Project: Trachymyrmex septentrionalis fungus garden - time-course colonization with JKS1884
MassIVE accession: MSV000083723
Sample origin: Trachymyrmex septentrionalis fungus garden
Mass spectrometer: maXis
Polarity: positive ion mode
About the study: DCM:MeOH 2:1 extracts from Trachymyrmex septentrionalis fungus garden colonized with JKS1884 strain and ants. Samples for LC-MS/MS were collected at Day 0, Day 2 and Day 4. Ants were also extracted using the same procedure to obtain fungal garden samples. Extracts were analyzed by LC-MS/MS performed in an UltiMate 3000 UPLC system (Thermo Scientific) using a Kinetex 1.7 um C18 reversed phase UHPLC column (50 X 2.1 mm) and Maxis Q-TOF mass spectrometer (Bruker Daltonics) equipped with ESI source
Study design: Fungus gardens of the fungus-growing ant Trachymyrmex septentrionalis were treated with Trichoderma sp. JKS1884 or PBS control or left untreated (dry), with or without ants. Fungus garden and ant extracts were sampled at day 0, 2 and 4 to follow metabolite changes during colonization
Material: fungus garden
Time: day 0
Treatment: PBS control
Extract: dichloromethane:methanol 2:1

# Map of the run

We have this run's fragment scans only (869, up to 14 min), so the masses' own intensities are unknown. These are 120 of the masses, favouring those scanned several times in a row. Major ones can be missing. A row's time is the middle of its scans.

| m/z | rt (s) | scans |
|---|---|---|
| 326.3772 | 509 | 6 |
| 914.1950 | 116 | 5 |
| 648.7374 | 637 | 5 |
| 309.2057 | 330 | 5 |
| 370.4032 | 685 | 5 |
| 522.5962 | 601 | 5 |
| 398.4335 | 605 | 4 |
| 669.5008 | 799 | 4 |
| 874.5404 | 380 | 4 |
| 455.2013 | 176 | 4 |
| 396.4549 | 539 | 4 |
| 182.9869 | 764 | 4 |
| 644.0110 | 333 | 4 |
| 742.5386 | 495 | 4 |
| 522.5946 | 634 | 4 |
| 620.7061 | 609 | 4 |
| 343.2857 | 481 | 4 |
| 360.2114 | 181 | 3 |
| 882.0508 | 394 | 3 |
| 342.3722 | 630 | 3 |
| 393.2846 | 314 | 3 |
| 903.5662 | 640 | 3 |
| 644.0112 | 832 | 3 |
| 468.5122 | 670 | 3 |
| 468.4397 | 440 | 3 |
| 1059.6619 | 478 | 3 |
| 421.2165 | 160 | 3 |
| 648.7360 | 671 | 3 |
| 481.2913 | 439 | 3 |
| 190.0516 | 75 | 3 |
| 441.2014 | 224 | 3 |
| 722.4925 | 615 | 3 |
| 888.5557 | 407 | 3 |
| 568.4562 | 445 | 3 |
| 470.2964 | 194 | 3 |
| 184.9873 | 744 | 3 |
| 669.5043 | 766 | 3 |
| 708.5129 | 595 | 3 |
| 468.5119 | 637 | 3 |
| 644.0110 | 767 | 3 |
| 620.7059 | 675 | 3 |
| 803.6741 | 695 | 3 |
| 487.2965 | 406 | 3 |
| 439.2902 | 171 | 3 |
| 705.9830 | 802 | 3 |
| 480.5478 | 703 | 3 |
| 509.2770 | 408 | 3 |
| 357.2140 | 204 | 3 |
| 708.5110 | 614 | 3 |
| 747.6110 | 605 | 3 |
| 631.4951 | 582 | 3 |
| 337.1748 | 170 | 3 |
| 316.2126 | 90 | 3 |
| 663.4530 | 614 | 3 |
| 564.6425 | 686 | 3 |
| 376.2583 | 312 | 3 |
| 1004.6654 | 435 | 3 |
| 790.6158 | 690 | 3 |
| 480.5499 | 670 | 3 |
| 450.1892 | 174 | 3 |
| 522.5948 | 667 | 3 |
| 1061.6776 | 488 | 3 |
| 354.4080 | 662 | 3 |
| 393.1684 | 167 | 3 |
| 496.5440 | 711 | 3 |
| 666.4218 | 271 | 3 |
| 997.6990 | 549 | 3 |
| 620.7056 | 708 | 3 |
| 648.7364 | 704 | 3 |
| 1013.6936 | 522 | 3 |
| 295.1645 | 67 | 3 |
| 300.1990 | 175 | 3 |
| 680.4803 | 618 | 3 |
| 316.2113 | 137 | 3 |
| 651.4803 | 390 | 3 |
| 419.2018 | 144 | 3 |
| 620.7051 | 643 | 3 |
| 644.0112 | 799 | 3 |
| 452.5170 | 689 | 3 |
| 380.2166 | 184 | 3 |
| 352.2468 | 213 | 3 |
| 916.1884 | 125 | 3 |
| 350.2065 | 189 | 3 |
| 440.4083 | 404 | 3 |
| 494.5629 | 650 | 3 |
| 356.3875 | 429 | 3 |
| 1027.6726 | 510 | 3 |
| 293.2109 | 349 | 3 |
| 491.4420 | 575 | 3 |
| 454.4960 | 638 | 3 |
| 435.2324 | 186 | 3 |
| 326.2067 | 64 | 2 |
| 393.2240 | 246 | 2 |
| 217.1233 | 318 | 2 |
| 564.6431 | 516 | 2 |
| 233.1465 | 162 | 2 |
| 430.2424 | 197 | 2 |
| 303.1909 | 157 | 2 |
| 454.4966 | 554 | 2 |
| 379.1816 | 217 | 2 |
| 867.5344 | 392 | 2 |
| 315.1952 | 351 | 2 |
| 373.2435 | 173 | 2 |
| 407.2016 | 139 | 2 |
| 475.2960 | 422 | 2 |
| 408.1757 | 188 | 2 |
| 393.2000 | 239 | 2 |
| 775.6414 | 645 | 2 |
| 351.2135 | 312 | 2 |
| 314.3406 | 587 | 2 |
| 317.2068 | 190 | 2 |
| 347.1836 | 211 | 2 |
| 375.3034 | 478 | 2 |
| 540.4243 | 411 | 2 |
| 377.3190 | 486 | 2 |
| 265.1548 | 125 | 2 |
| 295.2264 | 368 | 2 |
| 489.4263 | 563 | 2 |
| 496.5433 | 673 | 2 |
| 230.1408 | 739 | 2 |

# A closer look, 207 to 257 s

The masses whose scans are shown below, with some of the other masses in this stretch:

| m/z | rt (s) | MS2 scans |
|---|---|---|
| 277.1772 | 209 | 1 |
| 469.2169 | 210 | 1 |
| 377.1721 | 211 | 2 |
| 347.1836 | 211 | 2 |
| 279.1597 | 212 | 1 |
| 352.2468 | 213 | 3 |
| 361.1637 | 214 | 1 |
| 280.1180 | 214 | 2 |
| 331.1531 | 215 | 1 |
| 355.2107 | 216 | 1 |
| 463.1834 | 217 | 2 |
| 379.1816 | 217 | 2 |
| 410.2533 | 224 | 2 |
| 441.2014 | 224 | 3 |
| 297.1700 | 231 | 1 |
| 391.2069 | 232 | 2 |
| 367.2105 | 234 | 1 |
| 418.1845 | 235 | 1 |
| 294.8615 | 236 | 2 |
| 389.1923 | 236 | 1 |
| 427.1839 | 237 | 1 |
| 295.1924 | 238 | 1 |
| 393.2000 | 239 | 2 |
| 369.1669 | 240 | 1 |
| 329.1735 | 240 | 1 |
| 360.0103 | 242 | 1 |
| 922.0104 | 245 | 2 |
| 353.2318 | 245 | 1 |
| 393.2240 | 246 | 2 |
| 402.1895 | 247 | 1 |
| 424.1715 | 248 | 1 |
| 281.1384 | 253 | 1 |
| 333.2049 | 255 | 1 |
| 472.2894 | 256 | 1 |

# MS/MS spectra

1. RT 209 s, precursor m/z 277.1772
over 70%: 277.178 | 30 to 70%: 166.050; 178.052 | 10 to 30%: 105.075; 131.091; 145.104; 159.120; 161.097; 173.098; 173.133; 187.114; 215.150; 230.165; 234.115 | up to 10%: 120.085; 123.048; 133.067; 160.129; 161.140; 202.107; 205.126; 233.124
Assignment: Ion formula probably C15H26NaO3+. This scan alone may not settle the call. Much of the strong signal is not assigned to this ion.

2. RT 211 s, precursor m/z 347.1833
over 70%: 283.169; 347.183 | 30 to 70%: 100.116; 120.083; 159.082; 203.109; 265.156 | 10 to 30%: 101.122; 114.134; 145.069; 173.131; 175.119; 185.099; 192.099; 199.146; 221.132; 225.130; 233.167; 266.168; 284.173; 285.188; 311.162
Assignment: Precursor loses CH2O2 + H2O to 283.169. No confident formula. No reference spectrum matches.

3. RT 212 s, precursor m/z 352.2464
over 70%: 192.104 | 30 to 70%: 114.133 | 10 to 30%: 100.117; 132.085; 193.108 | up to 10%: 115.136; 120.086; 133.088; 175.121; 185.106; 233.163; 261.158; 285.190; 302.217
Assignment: Ion formula probably C20H34NO4+. This scan alone may not settle the call. Confidence 0.78.
Assigned peaks:
- 192.104 = C11H14NO2+

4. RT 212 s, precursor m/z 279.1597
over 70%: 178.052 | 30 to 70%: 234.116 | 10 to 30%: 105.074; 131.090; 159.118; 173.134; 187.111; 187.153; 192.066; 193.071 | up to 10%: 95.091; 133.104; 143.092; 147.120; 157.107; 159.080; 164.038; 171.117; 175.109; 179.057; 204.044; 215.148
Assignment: Ion formula C16H23O4+; adduct and structure open. This scan alone may not settle the call. Much of the strong signal is not assigned to this ion.

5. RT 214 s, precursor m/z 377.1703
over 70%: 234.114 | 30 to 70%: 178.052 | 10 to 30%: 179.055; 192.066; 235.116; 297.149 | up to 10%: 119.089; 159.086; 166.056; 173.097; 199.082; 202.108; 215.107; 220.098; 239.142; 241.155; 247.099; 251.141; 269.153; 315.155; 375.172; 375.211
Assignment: C19H25N2O6+; most likely C19H24N2O6 as [M+H]+. No structure assigned. Confidence 0.79.
Assigned peaks:
- 173.097 = C12H13O+
- 192.066 = C10H10NO3+
- 202.108 = C9H16NO4+
- 215.107 = C14H15O2+
- 220.098 = C12H14NO3+
- 234.114 = C13H16NO3+
- 247.099 = C14H15O4+
- 251.141 = C13H19N2O3+
Possible structures for C19H24N2O6 [M+H]+ (probability):
- 0.18 CC(C)CC(C(=O)N1CCCC1C(=O)O)N1Cc2c(O)cc(O)cc2C1=O (in silico)
- 0.82 none of these

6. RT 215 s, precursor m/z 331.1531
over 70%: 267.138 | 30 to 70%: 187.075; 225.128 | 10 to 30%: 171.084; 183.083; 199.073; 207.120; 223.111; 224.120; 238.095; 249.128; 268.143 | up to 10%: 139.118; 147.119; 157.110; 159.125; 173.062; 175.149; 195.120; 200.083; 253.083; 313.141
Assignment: C19H23O5+; most likely C19H22O5 as [M+H]+. No structure assigned. This scan alone may not settle the call. Confidence 0.76.
Assigned peaks:
- 173.062 = C11H9O2+
- 175.149 = C13H19+
- 187.075 = C12H11O2+
- 224.120 = C16H16O+•
- 225.128 = C16H17O+
- 249.128 = C18H17O+
- 267.138 = C18H19O2+ (loss of CH2O2 + H2O)

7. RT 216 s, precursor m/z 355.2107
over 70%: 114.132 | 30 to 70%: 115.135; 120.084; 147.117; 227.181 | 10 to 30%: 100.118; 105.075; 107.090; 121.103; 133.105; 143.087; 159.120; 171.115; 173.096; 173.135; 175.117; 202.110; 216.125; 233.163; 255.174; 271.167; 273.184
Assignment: C19H31O6+; most likely C19H30O6 as [M+H]+. No structure assigned. Much of the strong signal is not assigned to this ion.

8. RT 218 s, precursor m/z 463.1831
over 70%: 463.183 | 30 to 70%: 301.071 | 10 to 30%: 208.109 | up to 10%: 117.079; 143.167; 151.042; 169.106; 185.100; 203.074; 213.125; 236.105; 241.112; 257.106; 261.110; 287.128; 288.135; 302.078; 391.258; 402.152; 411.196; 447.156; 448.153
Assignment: Likely Diferuloyl putrescine, COc1cc(C=CC(=O)NCCCCNC(=O)C=Cc2ccc(O)c(OC)c2)ccc1O or a close isomer (C24H28N2O6, [M+Na]+). This ion alone may not settle the call. Confidence 0.79.
Assigned peaks:
- 203.074 = C15H9N+•
- 208.109 = C13H15NNa+
- 236.105 = C14H15NNaO+
- 241.112 = C15H15NO2+•
- 257.106 = C16H14N2Na+
- 411.196 = C23H27N2O5+ (loss of CHNaO)
- 447.156 = C23H24N2NaO6+ (loss of CH4)
- 463.183 = C24H28N2NaO6+ (precursor)

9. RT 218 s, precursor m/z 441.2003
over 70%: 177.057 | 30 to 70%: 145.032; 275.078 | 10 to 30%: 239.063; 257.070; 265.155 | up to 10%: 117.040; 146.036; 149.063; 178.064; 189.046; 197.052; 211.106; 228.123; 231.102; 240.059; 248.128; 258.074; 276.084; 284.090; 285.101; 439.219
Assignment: Likely Diferuloyl putrescine, COc1cc(C=CC(=O)NCCCCNC(=O)C=Cc2ccc(O)c(OC)c2)ccc1O or a close isomer (C24H28N2O6, [M+H]+). Confidence 0.82. Class: Cinnamic acids and derivatives.
Assigned peaks:
- 177.057 = C13H7N+•
- 228.123 = C11H18NO4+
- 257.070 = C14H11NO4+•
- 265.155 = C14H21N2O3+
Possible structures for C24H28N2O6 [M+H]+ (probability):
- 0.38 Diferuloyl putrescine, COc1cc(C=CC(=O)NCCCCNC(=O)C=Cc2ccc(O)c(OC)c2)ccc1O
- 0.07 COc1cc(C=CC(=O)N(CCCCN)C(=O)C=Cc2ccc(O)c(OC)c2)ccc1O
- 0.55 none of these

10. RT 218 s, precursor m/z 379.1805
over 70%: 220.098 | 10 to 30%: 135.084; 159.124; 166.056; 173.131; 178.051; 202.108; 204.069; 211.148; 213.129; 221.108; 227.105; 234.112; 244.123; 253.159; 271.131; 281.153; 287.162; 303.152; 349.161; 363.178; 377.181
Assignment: Fragments with one fitting formula: 159.124 C6H15N4O+. No confident formula. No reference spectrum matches.

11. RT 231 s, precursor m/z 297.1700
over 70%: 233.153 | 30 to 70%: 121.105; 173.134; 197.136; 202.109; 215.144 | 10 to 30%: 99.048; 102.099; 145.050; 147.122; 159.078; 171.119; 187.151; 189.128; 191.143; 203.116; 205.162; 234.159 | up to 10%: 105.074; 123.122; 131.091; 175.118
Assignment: Ion formula C16H25O5+; adduct and structure open. This scan alone may not settle the call. Much of the strong signal is not assigned to this ion.

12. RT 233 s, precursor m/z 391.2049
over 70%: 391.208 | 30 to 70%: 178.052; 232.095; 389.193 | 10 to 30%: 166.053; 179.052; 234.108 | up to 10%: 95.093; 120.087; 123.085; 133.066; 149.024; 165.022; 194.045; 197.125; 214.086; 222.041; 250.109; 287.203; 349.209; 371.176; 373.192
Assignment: No confident formula. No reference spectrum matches.

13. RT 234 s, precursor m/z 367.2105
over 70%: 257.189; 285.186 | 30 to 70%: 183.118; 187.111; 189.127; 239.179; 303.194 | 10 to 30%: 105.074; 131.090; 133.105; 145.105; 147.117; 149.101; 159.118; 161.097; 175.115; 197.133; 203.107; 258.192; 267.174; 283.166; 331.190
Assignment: Ion formula C20H31O6+; adduct and structure open. This scan alone may not settle the call.

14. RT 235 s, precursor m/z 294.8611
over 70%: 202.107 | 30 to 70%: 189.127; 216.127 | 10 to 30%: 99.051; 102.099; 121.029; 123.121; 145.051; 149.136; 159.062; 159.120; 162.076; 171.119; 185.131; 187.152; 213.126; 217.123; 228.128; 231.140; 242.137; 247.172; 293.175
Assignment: No confident formula. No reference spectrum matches.

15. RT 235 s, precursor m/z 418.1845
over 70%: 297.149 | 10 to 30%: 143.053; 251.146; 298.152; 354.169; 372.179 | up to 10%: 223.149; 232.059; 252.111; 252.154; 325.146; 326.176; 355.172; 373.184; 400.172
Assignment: Ion formula probably C22H28NO7+. This scan alone may not settle the call. Confidence 0.80.
Assigned peaks:
- 297.149 = C19H21O3+
- 354.169 = C18H26O7+•

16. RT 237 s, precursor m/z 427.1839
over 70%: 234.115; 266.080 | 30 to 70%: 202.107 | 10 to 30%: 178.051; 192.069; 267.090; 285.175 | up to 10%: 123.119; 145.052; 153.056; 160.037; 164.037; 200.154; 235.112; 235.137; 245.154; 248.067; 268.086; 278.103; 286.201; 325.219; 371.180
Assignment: C23H27N2O6+; most likely C23H26N2O6 as [M+H]+. No structure assigned. This scan alone may not settle the call. Confidence 0.71.
Assigned peaks:
- 153.056 = C8H9O3+
- 178.051 = C9H8NO3+
- 192.069 = C13H8N2+•
- 234.115 = C13H16NO3+
- 235.112 = C17H15O+
- 245.154 = C16H21O2+
- 266.080 = C13H14O6+•
- 267.090 = C16H13NO3+•
- 278.103 = C14H16NO5+
- 285.175 = C18H23NO2+•

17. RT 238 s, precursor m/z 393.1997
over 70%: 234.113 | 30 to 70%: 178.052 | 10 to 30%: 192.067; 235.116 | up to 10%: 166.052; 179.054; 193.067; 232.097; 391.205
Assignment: Ion formula probably C20H29N2O6+. Confidence 0.66.
Assigned peaks:
- 192.067 = C10H10NO3+
- 232.097 = C13H14NO3+
- 234.113 = C13H16NO3+

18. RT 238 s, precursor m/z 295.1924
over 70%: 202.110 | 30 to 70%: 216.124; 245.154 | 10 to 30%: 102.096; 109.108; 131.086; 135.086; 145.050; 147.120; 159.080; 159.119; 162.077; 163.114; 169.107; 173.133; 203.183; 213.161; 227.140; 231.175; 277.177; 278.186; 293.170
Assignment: Fragments with one fitting formula: 163.114 C11H15O+, 131.086 C10H11+. No confident formula. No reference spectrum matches.

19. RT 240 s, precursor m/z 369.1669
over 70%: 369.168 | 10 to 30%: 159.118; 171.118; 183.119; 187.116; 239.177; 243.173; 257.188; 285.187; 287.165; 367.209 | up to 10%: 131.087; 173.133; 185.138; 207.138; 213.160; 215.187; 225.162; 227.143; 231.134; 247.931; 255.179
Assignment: Ion formula C20H26NaO5+; adduct and structure open. This scan alone may not settle the call.

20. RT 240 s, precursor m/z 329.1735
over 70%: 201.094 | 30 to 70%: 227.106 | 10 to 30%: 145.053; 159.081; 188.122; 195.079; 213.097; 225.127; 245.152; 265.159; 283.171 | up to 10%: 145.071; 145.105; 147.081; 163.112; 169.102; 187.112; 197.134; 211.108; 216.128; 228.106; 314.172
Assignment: Ion formula C20H25O4+; adduct and structure open. This scan alone may not settle the call. Much of the strong signal is not assigned to this ion.

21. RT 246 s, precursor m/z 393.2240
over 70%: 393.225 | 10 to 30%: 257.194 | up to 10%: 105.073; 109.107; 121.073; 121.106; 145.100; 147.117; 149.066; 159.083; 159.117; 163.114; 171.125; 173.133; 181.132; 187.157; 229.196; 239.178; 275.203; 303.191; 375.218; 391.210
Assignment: Ion formula probably C20H34NaO6+. This scan alone may not settle the call.

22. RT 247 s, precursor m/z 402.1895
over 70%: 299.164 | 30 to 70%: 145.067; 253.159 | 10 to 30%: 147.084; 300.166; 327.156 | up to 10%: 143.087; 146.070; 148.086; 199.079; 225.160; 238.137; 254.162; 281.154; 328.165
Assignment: Ion formula probably C22H28NO6+. This scan alone may not settle the call.

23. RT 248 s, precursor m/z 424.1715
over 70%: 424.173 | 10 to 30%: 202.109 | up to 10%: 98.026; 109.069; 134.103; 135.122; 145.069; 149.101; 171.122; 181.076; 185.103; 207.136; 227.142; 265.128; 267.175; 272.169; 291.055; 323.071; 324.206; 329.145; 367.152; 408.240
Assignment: Ion formula probably C22H27NNaO6+. This ion alone may not settle the call.

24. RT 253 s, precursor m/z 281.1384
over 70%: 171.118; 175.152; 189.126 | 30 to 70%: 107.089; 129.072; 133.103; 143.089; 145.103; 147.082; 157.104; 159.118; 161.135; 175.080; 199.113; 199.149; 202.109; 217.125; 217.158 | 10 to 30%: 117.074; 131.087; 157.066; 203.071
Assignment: C15H21O5+; most likely C15H20O5 as [M+H]+. No structure assigned. Much of the strong signal is not assigned to this ion.

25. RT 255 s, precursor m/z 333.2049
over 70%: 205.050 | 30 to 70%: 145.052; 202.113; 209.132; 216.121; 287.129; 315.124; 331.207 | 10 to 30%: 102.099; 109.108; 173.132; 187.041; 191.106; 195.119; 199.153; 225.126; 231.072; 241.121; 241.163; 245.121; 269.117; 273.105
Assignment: C20H29O4+; most likely C20H28O4 as [M+H]+. No structure assigned. Much of the strong signal is not assigned to this ion.

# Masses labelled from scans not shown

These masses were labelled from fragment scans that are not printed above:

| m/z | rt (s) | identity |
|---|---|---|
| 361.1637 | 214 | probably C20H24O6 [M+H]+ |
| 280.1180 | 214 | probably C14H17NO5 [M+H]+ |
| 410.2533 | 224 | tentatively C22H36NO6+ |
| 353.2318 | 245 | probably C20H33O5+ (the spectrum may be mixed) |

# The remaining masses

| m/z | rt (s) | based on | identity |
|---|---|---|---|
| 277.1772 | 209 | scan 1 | tentatively C15H26NaO3+ (the spectrum may be mixed) |
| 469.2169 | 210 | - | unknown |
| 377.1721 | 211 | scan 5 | probably C19H24N2O6 [M+H]+ |
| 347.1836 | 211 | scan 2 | unknown |
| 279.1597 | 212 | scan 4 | probably C16H23O4+ (the spectrum may be mixed) |
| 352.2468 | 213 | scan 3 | tentatively C20H34NO4+ |
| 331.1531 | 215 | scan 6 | probably C19H22O5 [M+H]+ |
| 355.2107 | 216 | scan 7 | probably C19H30O6 [M+H]+ (the spectrum may be mixed) |
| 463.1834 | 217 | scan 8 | likely Diferuloyl putrescine or an isomer, C24H28N2O6 [M+Na]+ |
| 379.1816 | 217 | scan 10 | unknown |
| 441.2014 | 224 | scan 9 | likely Diferuloyl putrescine or an isomer, C24H28N2O6 [M+H]+ |
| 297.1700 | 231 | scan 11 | probably C16H25O5+ (the spectrum may be mixed) |
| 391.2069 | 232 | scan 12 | unknown |
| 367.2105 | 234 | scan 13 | probably C20H31O6+ |
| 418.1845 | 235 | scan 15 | tentatively C22H28NO7+ |
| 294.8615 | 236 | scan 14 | unknown |
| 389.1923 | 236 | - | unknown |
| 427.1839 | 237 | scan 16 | probably C23H26N2O6 [M+H]+ |
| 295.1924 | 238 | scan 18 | unknown |
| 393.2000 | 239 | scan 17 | tentatively C20H29N2O6+ |
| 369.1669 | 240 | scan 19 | probably C20H26NaO5+ |
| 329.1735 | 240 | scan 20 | probably C20H25O4+ (the spectrum may be mixed) |
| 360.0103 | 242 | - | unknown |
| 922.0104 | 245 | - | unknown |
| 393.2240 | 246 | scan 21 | tentatively C20H34NaO6+ |
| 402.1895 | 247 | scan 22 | tentatively C22H28NO6+ |
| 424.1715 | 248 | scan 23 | tentatively C22H27NNaO6+ |
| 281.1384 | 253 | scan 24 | probably C15H20O5 [M+H]+ (the spectrum may be mixed) |
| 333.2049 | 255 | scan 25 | probably C20H28O4 [M+H]+ (the spectrum may be mixed) |
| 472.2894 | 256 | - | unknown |